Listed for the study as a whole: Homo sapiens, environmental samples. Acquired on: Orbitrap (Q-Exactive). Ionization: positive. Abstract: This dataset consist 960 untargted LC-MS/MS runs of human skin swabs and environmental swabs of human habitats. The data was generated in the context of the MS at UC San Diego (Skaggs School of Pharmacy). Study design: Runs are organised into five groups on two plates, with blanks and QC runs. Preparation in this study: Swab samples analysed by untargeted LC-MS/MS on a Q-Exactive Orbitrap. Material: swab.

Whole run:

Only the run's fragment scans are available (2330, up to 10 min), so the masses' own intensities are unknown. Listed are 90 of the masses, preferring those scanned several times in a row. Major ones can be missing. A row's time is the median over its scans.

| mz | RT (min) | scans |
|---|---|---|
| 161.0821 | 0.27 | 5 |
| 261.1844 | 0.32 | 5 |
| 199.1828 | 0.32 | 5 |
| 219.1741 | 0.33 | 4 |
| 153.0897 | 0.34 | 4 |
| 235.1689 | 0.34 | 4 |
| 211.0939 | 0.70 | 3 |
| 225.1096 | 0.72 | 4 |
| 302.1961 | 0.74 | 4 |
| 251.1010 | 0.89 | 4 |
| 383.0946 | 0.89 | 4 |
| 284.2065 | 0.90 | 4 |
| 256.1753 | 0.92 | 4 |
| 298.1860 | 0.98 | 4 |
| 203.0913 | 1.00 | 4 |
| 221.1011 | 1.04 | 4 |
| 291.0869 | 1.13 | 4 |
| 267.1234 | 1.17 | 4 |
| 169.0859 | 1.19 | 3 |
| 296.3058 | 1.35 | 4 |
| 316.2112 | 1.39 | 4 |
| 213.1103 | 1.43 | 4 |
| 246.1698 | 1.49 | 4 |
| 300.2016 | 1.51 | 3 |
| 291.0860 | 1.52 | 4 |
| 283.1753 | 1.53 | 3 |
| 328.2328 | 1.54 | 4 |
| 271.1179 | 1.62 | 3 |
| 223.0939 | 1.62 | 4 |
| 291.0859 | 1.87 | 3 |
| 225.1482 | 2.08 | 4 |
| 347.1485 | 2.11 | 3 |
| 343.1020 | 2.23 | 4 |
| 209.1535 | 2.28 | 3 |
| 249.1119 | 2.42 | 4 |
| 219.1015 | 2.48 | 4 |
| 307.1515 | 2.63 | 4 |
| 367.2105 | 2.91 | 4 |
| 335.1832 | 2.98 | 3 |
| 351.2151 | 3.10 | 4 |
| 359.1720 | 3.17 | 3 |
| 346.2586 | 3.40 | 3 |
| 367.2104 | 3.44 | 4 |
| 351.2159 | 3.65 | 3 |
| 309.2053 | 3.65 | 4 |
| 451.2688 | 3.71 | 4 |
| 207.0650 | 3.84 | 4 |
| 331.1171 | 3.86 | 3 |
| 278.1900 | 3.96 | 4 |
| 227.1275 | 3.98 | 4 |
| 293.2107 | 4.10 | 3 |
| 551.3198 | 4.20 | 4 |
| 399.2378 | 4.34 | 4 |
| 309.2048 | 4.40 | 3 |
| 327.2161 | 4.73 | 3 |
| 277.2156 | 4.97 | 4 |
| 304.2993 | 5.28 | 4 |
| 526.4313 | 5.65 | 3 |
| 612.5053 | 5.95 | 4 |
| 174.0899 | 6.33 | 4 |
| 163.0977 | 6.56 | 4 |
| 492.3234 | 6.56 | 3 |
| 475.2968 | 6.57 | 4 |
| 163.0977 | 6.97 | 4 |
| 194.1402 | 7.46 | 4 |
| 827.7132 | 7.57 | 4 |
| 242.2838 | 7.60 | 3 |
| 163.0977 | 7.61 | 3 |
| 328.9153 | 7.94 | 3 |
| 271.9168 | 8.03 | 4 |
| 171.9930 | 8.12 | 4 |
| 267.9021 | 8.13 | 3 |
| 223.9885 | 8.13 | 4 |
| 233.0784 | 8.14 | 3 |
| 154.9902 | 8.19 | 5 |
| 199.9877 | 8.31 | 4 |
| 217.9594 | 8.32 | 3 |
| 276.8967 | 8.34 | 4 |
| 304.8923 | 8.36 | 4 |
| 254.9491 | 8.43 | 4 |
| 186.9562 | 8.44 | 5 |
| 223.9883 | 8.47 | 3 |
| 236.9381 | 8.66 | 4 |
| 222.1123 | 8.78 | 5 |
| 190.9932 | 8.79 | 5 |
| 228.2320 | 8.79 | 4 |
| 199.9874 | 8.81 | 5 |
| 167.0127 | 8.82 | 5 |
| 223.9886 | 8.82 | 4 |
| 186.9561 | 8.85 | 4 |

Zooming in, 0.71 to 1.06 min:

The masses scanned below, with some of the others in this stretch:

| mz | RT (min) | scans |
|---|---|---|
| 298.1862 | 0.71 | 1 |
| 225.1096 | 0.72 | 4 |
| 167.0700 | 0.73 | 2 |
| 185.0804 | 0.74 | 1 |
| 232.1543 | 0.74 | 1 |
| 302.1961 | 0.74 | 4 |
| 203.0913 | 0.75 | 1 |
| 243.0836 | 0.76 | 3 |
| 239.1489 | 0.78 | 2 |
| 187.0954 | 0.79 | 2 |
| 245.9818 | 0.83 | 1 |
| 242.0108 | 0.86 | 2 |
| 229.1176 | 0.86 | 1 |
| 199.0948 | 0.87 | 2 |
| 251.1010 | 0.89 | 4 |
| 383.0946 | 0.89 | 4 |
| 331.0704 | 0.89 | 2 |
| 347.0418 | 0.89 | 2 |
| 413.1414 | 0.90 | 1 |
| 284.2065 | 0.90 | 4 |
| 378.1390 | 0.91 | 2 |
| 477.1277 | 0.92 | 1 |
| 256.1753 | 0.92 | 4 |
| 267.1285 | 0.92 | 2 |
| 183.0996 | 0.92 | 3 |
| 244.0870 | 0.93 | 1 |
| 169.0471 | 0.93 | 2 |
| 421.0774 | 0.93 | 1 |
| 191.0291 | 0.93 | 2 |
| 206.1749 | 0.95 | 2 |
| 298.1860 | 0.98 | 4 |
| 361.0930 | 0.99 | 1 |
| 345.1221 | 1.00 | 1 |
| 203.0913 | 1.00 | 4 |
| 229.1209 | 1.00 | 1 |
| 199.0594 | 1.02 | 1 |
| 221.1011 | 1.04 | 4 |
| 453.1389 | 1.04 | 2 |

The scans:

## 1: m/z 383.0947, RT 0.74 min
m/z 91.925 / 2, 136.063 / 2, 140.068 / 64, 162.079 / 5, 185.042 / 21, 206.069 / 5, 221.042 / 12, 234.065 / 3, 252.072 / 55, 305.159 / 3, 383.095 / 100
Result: Ion formula C15H20NaO10+; adduct and structure open. A better scan would help confirm this.

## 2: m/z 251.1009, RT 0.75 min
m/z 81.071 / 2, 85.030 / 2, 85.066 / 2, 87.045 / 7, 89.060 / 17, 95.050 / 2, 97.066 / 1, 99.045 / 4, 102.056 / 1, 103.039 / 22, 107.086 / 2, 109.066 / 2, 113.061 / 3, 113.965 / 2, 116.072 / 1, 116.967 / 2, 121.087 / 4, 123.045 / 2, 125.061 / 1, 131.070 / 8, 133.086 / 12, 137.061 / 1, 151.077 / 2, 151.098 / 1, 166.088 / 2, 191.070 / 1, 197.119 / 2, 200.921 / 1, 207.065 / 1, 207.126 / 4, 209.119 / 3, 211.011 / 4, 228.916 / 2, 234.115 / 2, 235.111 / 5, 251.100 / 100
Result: Tentative composition C10H16N2NaO4+. Estimated probability 0.56.
Peak formulas, by exact mass:
- 251.100: C10H16N2NaO4+ precursor
- 133.086: C6H13O3+
- 131.070: C6H11O3+
- 123.045: C7H7O2+
- 116.072: C5H10NO2+
- 113.061: C6H9O2+
- 107.086: C8H11+
- 103.039: C4H7O3+
- 102.056: C4H8NO2+
- 97.066: C6H9O+
- 95.050: C6H7O+
- 89.060: C4H9O2+
- 85.066: C5H9O+
- 85.030: C4H5O2+
Structure candidates for C10H16N2O4 [M+Na]+, most likely first:
- 3-(3,6-dioxo-5-propan-2-ylpiperazin-2-yl)propanoic acid, CC(C)C1NC(=O)C(CCC(=O)O)NC1=O (0.14)
- something else (0.86)

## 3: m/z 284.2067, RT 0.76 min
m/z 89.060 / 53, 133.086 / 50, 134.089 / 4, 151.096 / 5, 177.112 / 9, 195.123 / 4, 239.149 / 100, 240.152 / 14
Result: Tentatively 3,6,9,12,15-Pentaoxaheptadecan-1-ol, CCOCCOCCOCCOCCOCCO (C12H26O6, [M+NH4]+). Estimated probability 0.55.
Peak formulas, by exact mass:
- 239.149: C10H23O6+
- 195.123: C8H19O5+
- 151.096: C6H15O4+
- 133.086: C6H13O3+
- 89.060: C4H9O2+
Structure candidates for C12H26O6 [M+NH4]+, most likely first:
- 3,6,9,12,15-Pentaoxaheptadecan-1-ol, CCOCCOCCOCCOCCOCCO (0.55)
- something else (0.45)

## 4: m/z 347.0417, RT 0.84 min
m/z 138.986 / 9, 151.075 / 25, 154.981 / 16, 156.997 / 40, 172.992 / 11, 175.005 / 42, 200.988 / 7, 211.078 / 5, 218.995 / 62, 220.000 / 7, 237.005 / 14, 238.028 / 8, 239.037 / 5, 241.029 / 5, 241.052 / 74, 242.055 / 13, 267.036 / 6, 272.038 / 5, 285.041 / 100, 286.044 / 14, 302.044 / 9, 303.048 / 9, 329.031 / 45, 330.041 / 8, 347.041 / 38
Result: Likely metal adduct ion. Estimated probability 0.59.

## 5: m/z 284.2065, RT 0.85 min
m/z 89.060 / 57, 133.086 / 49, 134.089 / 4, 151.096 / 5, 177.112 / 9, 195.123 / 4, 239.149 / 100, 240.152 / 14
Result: Tentatively 3,6,9,12,15-Pentaoxaheptadecan-1-ol, CCOCCOCCOCCOCCOCCO (C12H26O6, [M+NH4]+). Estimated probability 0.55.
Peak formulas, by exact mass:
- 239.149: C10H23O6+
- 151.096: C6H15O4+
- 133.086: C6H13O3+
- 89.060: C4H9O2+
Structure candidates for C12H26O6 [M+NH4]+, most likely first:
- 3,6,9,12,15-Pentaoxaheptadecan-1-ol, CCOCCOCCOCCOCCOCCO (0.55)
- something else (0.45)

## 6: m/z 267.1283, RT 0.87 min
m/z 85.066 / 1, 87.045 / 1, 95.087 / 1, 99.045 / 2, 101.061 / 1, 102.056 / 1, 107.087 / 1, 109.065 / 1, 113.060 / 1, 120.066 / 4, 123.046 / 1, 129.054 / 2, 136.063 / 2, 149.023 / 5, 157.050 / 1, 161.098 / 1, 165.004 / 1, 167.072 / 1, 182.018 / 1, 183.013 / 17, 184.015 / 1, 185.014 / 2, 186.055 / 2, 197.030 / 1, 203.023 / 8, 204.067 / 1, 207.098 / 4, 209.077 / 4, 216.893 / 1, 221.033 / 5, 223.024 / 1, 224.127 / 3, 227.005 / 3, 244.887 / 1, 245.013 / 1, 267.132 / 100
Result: By mass alone: 120.066 C4H10NO3+, 109.065 C7H9O+, 87.045 C4H7O2+.

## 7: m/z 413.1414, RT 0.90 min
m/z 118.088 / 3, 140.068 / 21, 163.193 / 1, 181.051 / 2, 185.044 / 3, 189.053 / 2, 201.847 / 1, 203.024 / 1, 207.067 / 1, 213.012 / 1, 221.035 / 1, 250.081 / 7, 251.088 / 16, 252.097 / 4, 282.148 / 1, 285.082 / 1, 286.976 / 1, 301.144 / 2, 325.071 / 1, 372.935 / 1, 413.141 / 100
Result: Likely formula C17H26O10 ([M+Na]+, ion C17H26NaO10+). Estimated probability 0.95.
Peak formulas, by exact mass:
- 413.141: C17H26NaO10+ precursor
- 285.082: C9H17O10+
- 251.088: C11H16NaO5+
- 250.081: C11H15NaO5+•
- 189.053: C9H10NaO3+
- 185.044: C8H9O5+
Structure candidates for C17H26O10 [M+Na]+, most likely first:
- COc1cc(CC(O)CO)cc(OC)c1OC1OC(CO)C(O)C(O)C1O (0.48)
- something else (0.52)

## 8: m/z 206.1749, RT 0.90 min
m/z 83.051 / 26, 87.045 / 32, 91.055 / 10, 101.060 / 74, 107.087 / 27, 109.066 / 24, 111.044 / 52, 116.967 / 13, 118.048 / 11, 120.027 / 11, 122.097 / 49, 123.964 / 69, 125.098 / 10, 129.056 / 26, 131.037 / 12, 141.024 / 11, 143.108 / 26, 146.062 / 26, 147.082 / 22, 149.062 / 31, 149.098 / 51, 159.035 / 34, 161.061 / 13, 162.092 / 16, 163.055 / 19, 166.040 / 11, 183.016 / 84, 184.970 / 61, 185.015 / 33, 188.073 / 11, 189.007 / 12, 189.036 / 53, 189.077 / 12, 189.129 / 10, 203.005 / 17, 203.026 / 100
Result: Tentative composition C10H24NO3+. Some main peaks are unassigned, so the spectrum may be mixed.

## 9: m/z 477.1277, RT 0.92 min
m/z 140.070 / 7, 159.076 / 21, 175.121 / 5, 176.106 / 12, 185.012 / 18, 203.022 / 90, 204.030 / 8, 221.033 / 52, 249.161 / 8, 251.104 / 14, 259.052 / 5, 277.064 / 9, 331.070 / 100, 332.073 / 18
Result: Likely metal adduct ion. Estimated probability 0.73.

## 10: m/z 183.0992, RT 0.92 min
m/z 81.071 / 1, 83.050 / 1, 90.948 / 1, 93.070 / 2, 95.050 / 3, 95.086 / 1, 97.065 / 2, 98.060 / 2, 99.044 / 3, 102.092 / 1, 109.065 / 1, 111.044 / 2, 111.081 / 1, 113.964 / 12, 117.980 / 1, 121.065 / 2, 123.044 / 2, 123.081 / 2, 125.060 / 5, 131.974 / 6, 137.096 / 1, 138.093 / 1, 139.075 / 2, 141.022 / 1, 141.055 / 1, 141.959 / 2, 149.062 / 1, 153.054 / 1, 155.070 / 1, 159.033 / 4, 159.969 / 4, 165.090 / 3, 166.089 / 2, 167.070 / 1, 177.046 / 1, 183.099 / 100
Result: Ion formula C6H11N6O+; adduct and structure open. Possibly formed in the source.

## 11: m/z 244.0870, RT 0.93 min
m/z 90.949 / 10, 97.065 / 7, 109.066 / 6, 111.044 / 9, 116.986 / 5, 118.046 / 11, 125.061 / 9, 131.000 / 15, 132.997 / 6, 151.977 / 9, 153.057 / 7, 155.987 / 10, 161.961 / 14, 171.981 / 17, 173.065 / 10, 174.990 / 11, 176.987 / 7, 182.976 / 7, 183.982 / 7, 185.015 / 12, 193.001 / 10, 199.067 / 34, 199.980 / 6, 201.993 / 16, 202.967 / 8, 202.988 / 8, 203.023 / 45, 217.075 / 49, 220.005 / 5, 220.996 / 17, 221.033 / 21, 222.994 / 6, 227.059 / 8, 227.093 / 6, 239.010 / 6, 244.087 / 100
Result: Neutral losses: CH3NO to 199.067, C3H9N to 185.015. By mass alone: 111.044 C6H7O2+, 97.065 C6H9O+.

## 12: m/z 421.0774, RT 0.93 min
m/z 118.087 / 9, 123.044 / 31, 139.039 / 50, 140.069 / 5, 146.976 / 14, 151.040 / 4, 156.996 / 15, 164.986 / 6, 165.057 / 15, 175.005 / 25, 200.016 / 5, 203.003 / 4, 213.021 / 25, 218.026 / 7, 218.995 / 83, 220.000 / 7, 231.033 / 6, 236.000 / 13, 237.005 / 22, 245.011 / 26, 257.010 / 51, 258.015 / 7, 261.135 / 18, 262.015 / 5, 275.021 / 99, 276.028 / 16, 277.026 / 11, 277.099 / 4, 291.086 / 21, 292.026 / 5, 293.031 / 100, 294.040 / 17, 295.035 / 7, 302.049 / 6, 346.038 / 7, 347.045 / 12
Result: Neutral losses: C6H10O4 to 275.021. By mass alone: 123.044 C7H7O2+, 118.087 C5H12NO2+.

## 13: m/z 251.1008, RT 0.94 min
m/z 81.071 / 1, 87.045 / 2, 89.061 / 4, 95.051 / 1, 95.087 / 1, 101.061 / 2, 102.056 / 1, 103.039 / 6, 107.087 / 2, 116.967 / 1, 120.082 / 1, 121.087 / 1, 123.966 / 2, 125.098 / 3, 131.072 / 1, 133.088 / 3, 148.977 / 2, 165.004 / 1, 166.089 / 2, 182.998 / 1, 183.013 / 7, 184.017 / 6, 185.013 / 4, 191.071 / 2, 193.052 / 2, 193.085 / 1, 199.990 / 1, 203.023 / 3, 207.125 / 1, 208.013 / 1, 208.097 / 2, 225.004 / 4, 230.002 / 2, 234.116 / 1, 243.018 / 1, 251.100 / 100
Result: Tentative composition C10H16N2NaO4+. A better scan would help confirm this.

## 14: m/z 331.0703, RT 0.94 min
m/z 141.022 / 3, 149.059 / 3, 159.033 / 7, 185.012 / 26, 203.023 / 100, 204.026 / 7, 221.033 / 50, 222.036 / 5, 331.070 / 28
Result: Neutral losses: C6H10O4 to 185.012. Candidate ion formulas, none certain: C11H15N4O6S+ 0.57. Top candidate: [M+H]+ of C11H14N4O6S. Under C11H15N4O6S+: peaks explained: 221.033 C5H9N4O4S+, 185.012 C4H9O6S+, 159.033 C4H7N4OS+.

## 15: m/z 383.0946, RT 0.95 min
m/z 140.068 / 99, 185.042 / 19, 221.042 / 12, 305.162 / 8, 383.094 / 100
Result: Ion formula C15H20NaO10+; adduct and structure open.

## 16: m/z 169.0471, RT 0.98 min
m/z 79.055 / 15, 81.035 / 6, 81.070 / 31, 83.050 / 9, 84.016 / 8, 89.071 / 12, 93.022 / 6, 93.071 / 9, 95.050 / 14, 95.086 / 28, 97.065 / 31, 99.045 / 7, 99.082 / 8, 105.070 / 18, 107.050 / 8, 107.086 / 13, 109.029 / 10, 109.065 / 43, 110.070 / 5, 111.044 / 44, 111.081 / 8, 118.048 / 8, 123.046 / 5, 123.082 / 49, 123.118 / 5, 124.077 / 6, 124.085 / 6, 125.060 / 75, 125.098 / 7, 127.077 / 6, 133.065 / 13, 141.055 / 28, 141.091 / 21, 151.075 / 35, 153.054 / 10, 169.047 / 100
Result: Likely formula C6H10O4 ([M+Na]+, ion C6H10NaO4+).

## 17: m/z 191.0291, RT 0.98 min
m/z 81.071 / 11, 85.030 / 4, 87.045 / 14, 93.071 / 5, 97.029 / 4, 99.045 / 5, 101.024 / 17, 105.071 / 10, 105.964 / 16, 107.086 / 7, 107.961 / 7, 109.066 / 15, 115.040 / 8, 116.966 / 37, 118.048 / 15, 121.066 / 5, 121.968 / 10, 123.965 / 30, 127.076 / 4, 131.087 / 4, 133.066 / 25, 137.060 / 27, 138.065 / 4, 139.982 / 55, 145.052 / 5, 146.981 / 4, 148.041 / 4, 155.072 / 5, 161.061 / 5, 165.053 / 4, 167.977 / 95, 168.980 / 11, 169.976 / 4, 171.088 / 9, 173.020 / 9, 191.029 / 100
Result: Appears at about the same time as scan 16, and together they fit one molecule, C6H10O4, as [M+Na]+ there and [M+2Na-H]+ here. From this scan alone: Reads as calcium adduct ion (CaC5H13NO2S+). Estimated probability 0.54.

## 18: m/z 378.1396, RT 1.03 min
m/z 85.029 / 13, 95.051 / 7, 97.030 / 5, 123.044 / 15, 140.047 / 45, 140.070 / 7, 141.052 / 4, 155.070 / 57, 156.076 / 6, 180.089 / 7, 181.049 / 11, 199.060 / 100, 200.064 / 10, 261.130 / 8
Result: Glucosyringic acid, COc1cc(C(=O)O)cc(OC)c1OC1OC(CO)C(O)C(O)C1O or a close isomer (C15H20O10, [M+NH4]+). Estimated probability 0.94. Likely class: Tannins.
Peak formulas, by exact mass:
- 199.060: C9H11O5+
- 181.049: C9H9O4+
- 155.070: C8H11O3+
- 140.047: C7H8O3+•
- 123.044: C7H7O2+
- 85.029: C4H5O2+
Structure candidates for C15H20O10 [M+NH4]+, most likely first:
- Glucosyringic acid, COc1cc(C(=O)O)cc(OC)c1OC1OC(CO)C(O)C(O)C1O (0.40)
- Benzoic acid + 1O, 2MeO, O-Hex, COc1cc(C(=O)OC2OC(CO)C(O)C(O)C2O)cc(OC)c1O (0.12)
- something else (0.48)

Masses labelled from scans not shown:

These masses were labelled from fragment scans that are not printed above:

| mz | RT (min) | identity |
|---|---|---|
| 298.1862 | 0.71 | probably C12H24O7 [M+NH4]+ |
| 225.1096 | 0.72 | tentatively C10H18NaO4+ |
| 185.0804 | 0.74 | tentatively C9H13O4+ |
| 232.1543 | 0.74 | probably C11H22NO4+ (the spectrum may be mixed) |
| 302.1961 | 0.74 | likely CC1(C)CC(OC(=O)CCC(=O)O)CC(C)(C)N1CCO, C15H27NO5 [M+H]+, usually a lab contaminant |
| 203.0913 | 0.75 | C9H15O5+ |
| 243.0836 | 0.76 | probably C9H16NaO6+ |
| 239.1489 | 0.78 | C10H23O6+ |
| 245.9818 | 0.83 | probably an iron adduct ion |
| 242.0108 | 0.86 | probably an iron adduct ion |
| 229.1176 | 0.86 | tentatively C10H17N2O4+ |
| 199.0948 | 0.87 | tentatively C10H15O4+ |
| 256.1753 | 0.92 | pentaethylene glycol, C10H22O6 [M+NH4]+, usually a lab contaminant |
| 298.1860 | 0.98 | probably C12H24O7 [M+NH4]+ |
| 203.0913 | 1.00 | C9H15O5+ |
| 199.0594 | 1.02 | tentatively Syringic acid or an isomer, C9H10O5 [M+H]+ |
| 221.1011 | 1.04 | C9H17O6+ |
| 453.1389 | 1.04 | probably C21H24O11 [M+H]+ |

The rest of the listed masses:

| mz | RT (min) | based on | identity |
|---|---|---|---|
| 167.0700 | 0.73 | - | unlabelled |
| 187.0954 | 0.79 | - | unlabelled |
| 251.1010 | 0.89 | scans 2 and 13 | tentatively C10H16N2NaO4+ |
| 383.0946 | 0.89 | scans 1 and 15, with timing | probably [M+Na]+ of the molecule that gives 378.1390 (Glucosyringic acid or an isomer) |
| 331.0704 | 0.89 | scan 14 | unlabelled |
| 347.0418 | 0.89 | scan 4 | probably a metal adduct ion |
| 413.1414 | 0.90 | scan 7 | probably C17H26O10 [M+Na]+ |
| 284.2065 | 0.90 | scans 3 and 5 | tentatively 3,6,9,12,15-Pentaoxaheptadecan-1-ol, C12H26O6 [M+NH4]+, usually a lab contaminant |
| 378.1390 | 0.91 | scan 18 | Glucosyringic acid or an isomer, C15H20O10 [M+NH4]+ |
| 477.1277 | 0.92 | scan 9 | probably a metal adduct ion |
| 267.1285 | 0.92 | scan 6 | unlabelled |
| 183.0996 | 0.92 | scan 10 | probably C6H11N6O+ |
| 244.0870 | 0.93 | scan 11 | unlabelled |
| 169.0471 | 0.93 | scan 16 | probably C6H10O4 [M+Na]+ |
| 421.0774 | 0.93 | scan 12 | unlabelled |
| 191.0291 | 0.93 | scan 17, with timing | probably [M+2Na-H]+ of the molecule that gives 169.0471 (C6H10O4) |
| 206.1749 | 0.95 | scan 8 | tentatively C10H24NO3+ (the spectrum may be mixed) |
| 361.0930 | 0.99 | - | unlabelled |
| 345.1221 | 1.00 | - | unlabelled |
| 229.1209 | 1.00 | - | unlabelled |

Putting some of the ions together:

- At 0.91 min, 2 masses probably come from one molecule, Glucosyringic acid or an isomer (C15H20O10): 378.1390 [M+NH4]+ and 383.0946 [M+Na]+.
- At 0.93 min, 2 masses probably come from one molecule, C6H10O4: 169.0471 [M+Na]+ and 191.0291 [M+2Na-H]+.